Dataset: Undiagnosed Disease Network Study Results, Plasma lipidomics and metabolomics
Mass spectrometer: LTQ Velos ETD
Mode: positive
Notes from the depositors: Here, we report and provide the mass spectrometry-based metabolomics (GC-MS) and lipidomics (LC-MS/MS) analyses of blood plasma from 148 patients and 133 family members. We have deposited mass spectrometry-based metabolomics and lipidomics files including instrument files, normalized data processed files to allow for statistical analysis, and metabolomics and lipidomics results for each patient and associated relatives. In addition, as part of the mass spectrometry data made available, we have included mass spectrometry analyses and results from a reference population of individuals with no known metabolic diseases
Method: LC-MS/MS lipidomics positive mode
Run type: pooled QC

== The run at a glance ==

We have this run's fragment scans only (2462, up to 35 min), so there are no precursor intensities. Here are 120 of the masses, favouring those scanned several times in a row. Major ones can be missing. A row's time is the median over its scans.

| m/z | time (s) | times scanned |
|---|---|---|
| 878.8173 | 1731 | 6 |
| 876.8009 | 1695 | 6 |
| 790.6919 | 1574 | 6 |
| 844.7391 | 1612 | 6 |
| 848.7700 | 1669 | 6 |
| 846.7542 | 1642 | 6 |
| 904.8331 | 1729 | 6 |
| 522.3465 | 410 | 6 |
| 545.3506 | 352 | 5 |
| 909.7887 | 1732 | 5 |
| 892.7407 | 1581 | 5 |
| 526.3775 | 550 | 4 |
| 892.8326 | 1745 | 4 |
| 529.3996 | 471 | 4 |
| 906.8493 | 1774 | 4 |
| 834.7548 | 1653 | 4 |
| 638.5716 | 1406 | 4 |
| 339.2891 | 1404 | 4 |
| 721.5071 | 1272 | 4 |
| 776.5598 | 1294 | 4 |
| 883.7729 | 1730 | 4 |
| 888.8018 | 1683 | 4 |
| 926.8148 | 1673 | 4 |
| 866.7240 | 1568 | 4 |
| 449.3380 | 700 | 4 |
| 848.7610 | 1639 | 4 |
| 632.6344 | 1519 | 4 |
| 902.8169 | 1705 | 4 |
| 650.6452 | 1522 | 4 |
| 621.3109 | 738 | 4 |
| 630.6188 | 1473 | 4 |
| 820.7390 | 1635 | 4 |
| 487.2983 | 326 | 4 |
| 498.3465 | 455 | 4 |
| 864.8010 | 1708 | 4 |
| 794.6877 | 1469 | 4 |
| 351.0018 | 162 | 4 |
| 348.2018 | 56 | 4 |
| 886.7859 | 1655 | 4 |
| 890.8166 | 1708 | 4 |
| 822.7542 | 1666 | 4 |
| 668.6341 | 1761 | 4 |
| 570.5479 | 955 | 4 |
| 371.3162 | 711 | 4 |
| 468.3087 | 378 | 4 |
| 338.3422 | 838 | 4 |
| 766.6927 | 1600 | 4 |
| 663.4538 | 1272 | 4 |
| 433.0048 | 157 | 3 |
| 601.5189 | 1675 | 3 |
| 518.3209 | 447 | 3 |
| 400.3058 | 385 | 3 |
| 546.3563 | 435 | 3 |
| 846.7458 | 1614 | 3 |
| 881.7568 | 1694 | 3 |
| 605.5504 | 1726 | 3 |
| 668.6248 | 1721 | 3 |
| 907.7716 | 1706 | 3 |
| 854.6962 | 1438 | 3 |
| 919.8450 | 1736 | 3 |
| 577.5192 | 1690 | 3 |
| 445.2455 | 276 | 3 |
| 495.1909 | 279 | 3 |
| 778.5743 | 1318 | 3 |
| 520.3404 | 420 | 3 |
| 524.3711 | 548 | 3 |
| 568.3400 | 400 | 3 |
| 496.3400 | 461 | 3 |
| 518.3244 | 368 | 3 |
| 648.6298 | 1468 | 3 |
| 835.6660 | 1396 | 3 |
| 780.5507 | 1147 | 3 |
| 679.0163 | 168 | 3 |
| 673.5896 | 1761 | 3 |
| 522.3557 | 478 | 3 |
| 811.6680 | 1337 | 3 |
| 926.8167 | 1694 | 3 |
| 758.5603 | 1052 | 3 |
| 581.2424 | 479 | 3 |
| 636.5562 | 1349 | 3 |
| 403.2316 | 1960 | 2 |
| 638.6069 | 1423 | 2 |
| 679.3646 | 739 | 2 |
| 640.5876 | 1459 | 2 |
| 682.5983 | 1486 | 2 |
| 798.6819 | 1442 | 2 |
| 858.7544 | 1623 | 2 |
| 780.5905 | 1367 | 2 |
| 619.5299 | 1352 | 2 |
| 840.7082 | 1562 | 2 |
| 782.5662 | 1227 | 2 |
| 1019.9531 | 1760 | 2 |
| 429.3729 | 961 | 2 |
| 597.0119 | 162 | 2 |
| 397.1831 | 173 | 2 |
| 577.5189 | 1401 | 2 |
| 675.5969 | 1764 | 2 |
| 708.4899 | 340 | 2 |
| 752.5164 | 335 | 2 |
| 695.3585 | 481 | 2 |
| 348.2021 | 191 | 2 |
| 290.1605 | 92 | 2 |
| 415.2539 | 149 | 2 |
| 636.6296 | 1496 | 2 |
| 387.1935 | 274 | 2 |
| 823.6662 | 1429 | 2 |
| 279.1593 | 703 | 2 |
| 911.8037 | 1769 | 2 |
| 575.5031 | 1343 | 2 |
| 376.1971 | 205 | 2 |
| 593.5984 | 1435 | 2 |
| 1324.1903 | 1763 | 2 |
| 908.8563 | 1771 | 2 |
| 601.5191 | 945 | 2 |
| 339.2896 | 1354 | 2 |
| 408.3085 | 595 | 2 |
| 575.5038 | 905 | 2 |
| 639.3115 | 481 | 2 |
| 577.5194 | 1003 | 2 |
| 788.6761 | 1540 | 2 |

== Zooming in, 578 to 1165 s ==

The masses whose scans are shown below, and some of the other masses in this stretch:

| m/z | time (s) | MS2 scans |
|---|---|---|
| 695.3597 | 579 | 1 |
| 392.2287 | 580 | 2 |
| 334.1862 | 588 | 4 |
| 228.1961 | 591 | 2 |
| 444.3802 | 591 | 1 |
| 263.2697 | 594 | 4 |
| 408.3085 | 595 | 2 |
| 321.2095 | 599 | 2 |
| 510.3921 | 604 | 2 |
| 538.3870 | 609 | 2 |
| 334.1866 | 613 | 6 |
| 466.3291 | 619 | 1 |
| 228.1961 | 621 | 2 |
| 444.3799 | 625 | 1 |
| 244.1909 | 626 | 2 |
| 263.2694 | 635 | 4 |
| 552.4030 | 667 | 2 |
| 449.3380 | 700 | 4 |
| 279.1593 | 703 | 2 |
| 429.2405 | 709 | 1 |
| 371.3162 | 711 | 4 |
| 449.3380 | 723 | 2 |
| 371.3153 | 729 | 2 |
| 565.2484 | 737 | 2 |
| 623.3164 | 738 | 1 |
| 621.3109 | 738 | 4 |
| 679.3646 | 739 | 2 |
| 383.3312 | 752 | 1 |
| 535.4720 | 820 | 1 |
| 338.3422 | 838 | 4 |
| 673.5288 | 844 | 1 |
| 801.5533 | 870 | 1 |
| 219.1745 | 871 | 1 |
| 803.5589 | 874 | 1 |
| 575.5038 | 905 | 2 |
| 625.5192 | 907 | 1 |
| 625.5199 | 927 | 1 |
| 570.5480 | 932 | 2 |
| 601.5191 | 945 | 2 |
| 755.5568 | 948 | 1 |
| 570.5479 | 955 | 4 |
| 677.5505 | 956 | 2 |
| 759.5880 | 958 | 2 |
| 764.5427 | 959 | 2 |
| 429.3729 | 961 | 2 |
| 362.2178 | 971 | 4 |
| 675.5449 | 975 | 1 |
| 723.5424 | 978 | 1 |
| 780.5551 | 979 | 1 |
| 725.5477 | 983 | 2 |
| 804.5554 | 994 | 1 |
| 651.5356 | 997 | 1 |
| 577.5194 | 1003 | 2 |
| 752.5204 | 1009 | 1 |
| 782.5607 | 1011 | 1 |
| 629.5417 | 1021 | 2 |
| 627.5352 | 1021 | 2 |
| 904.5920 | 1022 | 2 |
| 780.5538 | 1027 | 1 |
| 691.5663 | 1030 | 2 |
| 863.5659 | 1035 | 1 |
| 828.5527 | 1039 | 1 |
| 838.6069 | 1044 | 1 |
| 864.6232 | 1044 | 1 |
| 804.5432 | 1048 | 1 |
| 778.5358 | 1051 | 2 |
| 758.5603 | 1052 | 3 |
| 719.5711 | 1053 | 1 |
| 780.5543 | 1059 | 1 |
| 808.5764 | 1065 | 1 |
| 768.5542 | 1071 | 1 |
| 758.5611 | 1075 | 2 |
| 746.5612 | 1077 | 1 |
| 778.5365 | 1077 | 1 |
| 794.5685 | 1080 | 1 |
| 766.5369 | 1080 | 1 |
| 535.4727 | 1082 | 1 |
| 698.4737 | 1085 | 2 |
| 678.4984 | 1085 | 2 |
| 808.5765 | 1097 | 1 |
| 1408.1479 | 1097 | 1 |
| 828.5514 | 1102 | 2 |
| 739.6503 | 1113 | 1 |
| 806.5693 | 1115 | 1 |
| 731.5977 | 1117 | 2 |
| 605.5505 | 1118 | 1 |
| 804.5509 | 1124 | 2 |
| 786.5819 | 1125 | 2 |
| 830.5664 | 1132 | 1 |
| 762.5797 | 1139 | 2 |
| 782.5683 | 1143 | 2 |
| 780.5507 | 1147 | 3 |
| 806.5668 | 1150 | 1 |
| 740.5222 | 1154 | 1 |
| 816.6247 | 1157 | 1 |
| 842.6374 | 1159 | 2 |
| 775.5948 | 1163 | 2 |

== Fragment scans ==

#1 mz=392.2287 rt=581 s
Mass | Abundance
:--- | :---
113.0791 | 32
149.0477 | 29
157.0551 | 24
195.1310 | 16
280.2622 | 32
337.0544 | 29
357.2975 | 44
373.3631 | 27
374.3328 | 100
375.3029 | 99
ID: Best ion formula, uncertain: C18H34NO8+. A better scan would help confirm this.

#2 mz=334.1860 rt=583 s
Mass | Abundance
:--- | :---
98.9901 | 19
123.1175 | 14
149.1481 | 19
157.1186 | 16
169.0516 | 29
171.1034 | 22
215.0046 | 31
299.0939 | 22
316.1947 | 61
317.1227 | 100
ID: Ion formula C15H28NO7+; adduct and structure open. A better scan would help confirm this.

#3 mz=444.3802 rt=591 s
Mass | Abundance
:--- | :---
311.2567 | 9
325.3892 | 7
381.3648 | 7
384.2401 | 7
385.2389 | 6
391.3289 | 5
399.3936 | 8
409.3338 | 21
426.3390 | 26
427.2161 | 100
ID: Likely siloxane background ion. A better scan would help confirm this.

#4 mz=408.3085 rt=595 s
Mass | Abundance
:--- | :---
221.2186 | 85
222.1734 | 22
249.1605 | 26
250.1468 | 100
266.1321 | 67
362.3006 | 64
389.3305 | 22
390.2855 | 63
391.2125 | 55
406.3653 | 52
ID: Best ion formula, uncertain: C22H43NNaO4+. Another ion of the same compound would help confirm this.

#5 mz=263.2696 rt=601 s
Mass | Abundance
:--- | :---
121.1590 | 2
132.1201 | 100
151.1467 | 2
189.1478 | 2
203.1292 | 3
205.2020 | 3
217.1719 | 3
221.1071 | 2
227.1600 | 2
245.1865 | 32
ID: Best ion formula, uncertain: C14H35N2O2+. A better scan would help confirm this. Much of the strong signal is not assigned to this ion.

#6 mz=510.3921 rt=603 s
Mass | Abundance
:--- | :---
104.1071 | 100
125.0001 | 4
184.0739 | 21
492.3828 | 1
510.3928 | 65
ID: Likely the lipid LPC O-18:0 (C26H56NO6P, [M+H]+).
Fragment ions: 510.3928 C26H57NO6P+ (precursor) | 184.0739 C5H15NO4P+ | 125.0001 C2H6O4P+ | 104.1071 C5H14NO+

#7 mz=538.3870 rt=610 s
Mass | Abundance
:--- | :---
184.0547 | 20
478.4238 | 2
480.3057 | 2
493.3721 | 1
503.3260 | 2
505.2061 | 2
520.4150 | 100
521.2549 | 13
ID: Best ion formula, uncertain: C27H57NO7P+. A better scan would help confirm this. Much of the strong signal is not assigned to this ion.

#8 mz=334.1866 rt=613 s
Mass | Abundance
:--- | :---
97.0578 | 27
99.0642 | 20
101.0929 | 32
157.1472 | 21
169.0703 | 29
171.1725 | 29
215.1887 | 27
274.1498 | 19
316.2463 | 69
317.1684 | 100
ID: Ion formula C15H28NO7+; adduct and structure open. A better scan would help confirm this.

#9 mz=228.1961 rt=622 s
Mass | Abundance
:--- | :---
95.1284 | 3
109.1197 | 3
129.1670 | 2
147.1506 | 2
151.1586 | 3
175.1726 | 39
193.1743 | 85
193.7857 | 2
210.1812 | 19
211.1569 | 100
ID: Best ion formula, uncertain: C13H26NO2+. A better scan would help confirm this. Much of the strong signal is not assigned to this ion.

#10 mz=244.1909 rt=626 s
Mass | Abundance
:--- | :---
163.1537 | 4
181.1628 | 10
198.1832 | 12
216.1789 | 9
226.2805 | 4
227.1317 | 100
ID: Best ion formula, uncertain: C13H26NO3+. Much of the strong signal is not assigned to this ion.

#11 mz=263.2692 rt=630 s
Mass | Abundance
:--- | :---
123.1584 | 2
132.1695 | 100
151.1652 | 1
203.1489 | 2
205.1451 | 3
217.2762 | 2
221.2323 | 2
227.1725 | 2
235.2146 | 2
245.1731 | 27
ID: Best ion formula, uncertain: C14H35N2O2+. A better scan would help confirm this. Much of the strong signal is not assigned to this ion.

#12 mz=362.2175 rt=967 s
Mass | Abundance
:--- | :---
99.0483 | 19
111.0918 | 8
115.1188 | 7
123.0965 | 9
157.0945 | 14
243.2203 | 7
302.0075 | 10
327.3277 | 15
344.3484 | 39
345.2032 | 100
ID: Ion formula C17H32NO7+; adduct and structure open. A better scan would help confirm this.

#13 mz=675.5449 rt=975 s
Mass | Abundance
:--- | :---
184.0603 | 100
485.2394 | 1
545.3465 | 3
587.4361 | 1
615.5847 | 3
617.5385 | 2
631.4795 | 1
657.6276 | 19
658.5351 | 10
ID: Best ion formula, uncertain: C37H76N2O6P+.

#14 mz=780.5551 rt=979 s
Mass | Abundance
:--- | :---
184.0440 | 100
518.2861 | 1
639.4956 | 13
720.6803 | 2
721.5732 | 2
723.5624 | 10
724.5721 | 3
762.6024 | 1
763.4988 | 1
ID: Best ion formula, uncertain: C44H79NO8P+. A better scan would help confirm this.
Fragment ions: 639.4956 C34H72O8P+ (loss of C10H7N)

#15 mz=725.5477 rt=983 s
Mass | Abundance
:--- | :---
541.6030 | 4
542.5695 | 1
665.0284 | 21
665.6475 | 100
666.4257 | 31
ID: Best ion formula, uncertain: C39H77N2NaO6P+. What was isolated is the M+2 isotope of that ion.

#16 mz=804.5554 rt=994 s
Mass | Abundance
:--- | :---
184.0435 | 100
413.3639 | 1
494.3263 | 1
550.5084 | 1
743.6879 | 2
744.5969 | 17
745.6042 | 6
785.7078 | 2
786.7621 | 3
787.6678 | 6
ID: Best ion formula, uncertain: C46H79NO8P+. Class: Glycerophospholipids. A better scan would help confirm this.

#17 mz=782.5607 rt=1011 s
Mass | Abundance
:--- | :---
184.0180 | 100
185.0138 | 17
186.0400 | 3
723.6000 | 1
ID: Best ion formula, uncertain: C44H79NO8P+. What was isolated is the M+2 isotope of that ion.

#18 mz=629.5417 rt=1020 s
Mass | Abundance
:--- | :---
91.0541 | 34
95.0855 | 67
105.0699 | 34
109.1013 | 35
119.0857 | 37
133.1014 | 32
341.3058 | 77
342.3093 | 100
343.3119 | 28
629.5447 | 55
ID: Best ion formula, uncertain: C41H71O4+. What was isolated is the M+2 isotope of that ion.

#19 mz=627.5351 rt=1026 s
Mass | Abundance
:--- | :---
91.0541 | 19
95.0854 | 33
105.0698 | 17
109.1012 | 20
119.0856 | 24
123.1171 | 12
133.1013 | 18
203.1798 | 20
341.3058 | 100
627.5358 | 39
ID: Best ion formula, uncertain: C41H71O4+.
Fragment ions: 627.5358 C41H71O4+ (precursor) | 341.3058 C21H41O3+ | 203.1798 C15H23+ | 133.1013 C10H13+ | 123.1171 C9H15+ | 119.0856 C9H11+ | 109.1012 C8H13+ | 105.0698 C8H9+ | 95.0854 C7H11+ | 91.0541 C7H7+

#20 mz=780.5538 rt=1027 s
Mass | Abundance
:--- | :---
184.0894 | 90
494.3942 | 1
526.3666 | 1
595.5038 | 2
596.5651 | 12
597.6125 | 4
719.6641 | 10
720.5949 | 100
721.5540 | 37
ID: Ion formula C44H79NO8P+; adduct and structure open. Class: Glycerophospholipids. A better scan would help confirm this.
Fragment ions: 721.5540 C43H78O6P+ (loss of CHNO2)

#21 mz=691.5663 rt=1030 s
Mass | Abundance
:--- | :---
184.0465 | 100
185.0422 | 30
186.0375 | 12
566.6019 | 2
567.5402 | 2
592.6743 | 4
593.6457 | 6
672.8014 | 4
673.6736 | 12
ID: Likely inorganic or metal-containing ion. A better scan would help confirm this.

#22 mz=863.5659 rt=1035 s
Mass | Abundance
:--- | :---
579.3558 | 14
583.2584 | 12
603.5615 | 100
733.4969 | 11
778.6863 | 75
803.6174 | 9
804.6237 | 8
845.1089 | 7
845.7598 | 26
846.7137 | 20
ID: Best ion formula, uncertain: C45H84O13P+. A better scan would help confirm this.

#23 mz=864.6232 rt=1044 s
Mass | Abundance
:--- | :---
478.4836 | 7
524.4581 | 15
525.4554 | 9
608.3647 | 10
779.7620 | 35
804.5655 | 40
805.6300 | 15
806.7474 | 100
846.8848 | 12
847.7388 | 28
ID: Best ion formula, uncertain: C46H90NO11S+. A better scan would help confirm this. Much of the strong signal is not assigned to this ion.

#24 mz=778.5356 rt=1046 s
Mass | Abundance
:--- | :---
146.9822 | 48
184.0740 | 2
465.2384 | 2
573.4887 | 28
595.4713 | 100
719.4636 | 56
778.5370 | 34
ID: Best ion formula, uncertain: C42H78NNaO8P+. Class: Glycerophospholipids.
Fragment ions: 778.5370 C42H78NNaO8P+ (precursor) | 719.4636 C39H69NaO8P+ (loss of C3H9N) | 146.9822 C2H5NaO4P+

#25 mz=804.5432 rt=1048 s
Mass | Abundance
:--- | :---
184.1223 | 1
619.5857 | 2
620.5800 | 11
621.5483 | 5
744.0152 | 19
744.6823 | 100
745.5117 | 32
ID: Best ion formula, uncertain: C44H78NNaO8P+. What was isolated is the M+2 isotope of that ion.

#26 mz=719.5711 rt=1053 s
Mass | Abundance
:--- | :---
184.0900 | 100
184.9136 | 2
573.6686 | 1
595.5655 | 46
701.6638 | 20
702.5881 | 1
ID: Best ion formula, uncertain: C39H80N2O7P+. A better scan would help confirm this.

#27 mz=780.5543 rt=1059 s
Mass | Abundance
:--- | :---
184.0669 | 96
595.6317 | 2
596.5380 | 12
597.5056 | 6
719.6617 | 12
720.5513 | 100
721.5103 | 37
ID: Best ion formula, uncertain: C44H79NO8P+.

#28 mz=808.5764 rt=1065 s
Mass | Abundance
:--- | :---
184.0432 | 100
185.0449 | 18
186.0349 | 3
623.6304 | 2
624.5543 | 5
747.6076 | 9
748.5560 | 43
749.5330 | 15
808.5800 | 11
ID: Best ion formula, uncertain: C46H81NO8P+. What was isolated is the M+2 isotope of that ion.

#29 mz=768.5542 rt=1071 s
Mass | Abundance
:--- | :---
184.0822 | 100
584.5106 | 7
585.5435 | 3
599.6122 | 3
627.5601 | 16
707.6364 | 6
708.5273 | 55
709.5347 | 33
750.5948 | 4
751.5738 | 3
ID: Best ion formula, uncertain: C43H79NO8P+. A better scan would help confirm this.

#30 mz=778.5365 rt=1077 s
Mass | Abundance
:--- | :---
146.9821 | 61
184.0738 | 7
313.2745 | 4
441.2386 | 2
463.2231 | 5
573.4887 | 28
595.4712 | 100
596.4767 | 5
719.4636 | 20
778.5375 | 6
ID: Best ion formula, uncertain: C42H78NNaO8P+. Class: Glycerophospholipids.
Fragment ions: 778.5375 C42H78NNaO8P+ (precursor) | 719.4636 C39H69NaO8P+ (loss of C3H9N) | 463.2231 C23H37NaO6P+ | 146.9821 C2H5NaO4P+

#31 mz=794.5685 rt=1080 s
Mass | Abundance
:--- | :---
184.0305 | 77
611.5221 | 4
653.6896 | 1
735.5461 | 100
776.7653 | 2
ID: Best ion formula, uncertain: C45H81NO8P+. A better scan would help confirm this. Much of the strong signal is not assigned to this ion.

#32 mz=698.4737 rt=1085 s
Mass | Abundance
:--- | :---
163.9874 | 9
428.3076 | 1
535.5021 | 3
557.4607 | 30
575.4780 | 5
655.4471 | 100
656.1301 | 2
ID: Ion formula C36H70NNaO8P+; adduct and structure open. A better scan would help confirm this. Much of the strong signal is not assigned to this ion.

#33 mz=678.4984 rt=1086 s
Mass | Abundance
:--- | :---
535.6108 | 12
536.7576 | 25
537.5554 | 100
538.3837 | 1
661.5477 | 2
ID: Likely inorganic or metal-containing ion. A better scan would help confirm this.

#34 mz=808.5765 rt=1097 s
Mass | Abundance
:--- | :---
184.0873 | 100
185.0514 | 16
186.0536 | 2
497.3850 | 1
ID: Best ion formula, uncertain: C46H81NO8P+. What was isolated is the M+2 isotope of that ion.

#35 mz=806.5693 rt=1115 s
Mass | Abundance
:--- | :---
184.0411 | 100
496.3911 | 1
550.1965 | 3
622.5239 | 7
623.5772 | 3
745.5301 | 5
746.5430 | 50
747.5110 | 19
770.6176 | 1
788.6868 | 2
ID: Best ion formula, uncertain: C46H81NO8P+. A better scan would help confirm this.

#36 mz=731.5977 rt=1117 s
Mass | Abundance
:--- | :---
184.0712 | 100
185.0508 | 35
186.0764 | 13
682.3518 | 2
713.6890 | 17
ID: Best ion formula, uncertain: C41H82N2O6P+. What was isolated is the M+2 isotope of that ion.

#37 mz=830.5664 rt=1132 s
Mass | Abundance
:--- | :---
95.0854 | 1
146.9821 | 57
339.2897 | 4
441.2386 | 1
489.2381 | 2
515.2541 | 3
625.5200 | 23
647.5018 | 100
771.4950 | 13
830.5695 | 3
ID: Likely formula C46H82NO8P ([M+Na]+, ion C46H82NNaO8P+). Class: Glycerophospholipids.
Fragment ions: 830.5695 C46H82NNaO8P+ (precursor) | 771.4950 C43H73NaO8P+ (loss of C3H9N) | 146.9821 C2H5NaO4P+

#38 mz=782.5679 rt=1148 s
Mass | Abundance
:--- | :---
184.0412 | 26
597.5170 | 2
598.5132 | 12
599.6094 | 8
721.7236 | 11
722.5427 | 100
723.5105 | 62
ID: Best ion formula, uncertain: C44H81NO8P+.

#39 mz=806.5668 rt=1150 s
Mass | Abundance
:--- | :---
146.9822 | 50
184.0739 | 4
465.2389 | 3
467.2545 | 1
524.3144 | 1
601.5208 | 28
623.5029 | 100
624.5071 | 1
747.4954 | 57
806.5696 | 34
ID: Likely the lipid PC 36:3 (C44H82NO8P, [M+Na]+).
Fragment ions: 806.5696 C44H82NNaO8P+ (precursor) | 747.4954 C41H73NaO8P+ (loss of C3H9N) | 601.5208 C39H69O4+ | 146.9822 C2H5NaO4P+

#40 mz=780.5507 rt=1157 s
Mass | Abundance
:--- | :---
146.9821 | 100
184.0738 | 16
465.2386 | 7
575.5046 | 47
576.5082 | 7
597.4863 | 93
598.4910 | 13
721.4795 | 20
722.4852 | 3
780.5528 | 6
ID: Likely formula C42H80NO8P ([M+Na]+, ion C42H80NNaO8P+). Class: Glycerophospholipids.
Fragment ions: 780.5528 C42H80NNaO8P+ (precursor) | 721.4795 C39H71NaO8P+ (loss of C3H9N) | 575.5046 C37H67O4+ | 465.2386 C23H39NaO6P+ | 146.9821 C2H5NaO4P+

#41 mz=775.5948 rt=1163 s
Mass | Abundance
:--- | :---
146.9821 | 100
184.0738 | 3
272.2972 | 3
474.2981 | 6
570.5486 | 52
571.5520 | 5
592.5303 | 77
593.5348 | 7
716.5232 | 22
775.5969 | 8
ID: Best ion formula, uncertain: C42H84N2O8P+. Class: Glycerophospholipids. A better scan would help confirm this.
Fragment ions: 775.5969 C42H84N2O8P+ (precursor) | 716.5232 C39H75NO8P+ (loss of C3H9N) | 592.5303 C37H70NO4+ (loss of C5H14NO4P) | 474.2981 C24H45NO6P+

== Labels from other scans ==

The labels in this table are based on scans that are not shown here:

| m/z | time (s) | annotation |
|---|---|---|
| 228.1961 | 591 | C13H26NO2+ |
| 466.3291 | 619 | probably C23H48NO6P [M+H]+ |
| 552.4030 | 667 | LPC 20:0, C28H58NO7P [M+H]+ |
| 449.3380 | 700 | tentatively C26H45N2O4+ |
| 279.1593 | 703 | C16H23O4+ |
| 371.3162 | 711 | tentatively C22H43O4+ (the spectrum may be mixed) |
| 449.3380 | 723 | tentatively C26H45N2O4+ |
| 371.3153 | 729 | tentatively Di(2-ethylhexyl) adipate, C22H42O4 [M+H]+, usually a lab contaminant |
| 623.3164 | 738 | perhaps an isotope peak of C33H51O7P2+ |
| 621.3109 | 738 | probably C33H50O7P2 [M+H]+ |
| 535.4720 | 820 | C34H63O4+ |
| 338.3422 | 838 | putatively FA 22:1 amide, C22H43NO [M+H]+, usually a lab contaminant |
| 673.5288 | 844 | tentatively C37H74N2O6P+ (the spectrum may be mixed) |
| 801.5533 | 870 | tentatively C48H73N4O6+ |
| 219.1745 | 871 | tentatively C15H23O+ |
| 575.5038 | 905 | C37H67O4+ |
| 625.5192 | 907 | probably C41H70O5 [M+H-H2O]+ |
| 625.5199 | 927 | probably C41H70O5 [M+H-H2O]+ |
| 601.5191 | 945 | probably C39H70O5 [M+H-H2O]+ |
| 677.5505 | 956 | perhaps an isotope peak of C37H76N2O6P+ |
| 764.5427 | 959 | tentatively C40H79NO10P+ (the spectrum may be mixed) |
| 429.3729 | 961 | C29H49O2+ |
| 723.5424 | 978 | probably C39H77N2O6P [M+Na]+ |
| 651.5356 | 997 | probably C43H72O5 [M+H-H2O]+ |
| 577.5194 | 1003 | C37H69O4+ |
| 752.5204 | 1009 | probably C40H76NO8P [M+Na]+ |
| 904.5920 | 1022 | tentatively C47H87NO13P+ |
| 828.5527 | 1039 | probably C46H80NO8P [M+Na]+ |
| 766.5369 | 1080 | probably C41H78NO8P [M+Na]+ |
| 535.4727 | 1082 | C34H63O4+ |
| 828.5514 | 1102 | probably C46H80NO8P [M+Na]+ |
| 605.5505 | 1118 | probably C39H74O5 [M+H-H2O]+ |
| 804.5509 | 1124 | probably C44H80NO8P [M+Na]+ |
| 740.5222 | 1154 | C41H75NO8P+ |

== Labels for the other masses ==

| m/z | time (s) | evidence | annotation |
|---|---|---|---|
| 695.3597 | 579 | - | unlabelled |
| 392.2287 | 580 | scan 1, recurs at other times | tentatively C18H34NO8+ (perhaps background, or a peak's tail) |
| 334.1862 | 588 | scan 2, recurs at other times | probably C15H28NO7+ (perhaps background, or a peak's tail) |
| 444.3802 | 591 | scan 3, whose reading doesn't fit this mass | unlabelled |
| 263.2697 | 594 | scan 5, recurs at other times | tentatively C14H35N2O2+ (the spectrum may be mixed) (perhaps background, or a peak's tail) |
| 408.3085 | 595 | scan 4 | tentatively C22H43NNaO4+ |
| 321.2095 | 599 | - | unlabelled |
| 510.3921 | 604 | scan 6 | likely LPC O-18:0, C26H56NO6P [M+H]+ |
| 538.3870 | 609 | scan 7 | tentatively C27H57NO7P+ (the spectrum may be mixed) |
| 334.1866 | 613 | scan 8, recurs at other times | probably C15H28NO7+ (perhaps background, or a peak's tail) |
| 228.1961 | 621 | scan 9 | tentatively C13H26NO2+ (the spectrum may be mixed) |
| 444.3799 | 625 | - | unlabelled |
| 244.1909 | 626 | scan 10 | tentatively C13H26NO3+ (the spectrum may be mixed) |
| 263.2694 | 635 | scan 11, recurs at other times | tentatively C14H35N2O2+ (the spectrum may be mixed) (perhaps background, or a peak's tail) |
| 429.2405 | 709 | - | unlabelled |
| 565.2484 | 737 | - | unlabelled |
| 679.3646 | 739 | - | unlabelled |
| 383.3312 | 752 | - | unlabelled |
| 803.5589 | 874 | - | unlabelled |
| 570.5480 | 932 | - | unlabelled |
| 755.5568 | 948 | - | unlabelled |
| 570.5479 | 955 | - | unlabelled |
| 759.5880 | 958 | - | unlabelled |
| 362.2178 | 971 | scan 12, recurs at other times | probably C17H32NO7+ (perhaps background, or a peak's tail) |
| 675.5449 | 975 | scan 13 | tentatively C37H76N2O6P+ |
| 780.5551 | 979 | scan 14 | tentatively C44H79NO8P+ |
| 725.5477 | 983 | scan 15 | perhaps an isotope peak of C39H77N2NaO6P+ |
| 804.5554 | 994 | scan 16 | tentatively C46H79NO8P+ |
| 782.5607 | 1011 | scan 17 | perhaps an isotope peak of C44H79NO8P+ |
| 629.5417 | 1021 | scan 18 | perhaps an isotope peak of C41H71O4+ |
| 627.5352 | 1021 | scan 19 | tentatively C41H71O4+ |
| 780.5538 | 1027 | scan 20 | probably C44H79NO8P+ |
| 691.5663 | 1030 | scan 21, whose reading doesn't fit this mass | unlabelled |
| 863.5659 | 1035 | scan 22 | tentatively C45H84O13P+ |
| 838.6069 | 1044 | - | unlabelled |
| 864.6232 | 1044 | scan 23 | tentatively C46H90NO11S+ (the spectrum may be mixed) |
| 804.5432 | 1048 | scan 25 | perhaps an isotope peak of C44H78NNaO8P+ |
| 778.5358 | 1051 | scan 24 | tentatively C42H78NNaO8P+ |
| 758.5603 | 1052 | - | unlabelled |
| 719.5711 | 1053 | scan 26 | tentatively C39H80N2O7P+ |
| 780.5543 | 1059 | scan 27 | tentatively C44H79NO8P+ |
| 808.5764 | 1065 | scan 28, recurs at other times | perhaps an isotope peak of C46H81NO8P+ (perhaps background, or a peak's tail) |
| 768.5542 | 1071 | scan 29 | tentatively C43H79NO8P+ |
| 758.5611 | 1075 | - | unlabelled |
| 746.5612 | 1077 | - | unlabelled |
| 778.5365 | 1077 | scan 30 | tentatively C42H78NNaO8P+ |
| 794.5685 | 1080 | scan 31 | tentatively C45H81NO8P+ (the spectrum may be mixed) |
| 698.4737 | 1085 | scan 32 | probably C36H70NNaO8P+ (the spectrum may be mixed) |
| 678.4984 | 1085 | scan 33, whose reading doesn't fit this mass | unlabelled |
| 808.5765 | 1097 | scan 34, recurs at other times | perhaps an isotope peak of C46H81NO8P+ (perhaps background, or a peak's tail) |
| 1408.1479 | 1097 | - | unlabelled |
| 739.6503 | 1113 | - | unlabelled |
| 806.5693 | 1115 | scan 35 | tentatively C46H81NO8P+ |
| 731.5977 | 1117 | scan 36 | perhaps an isotope peak of C41H82N2O6P+ |
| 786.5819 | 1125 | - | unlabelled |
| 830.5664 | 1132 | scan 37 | probably C46H82NO8P [M+Na]+ |
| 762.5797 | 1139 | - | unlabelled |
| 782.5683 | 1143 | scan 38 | tentatively C44H81NO8P+ |
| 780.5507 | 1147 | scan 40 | probably C42H80NO8P [M+Na]+ |
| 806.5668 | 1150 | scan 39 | likely PC 36:3, C44H82NO8P [M+Na]+ |
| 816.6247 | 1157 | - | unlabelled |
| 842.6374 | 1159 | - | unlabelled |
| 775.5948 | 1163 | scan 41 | tentatively C42H84N2O8P+ |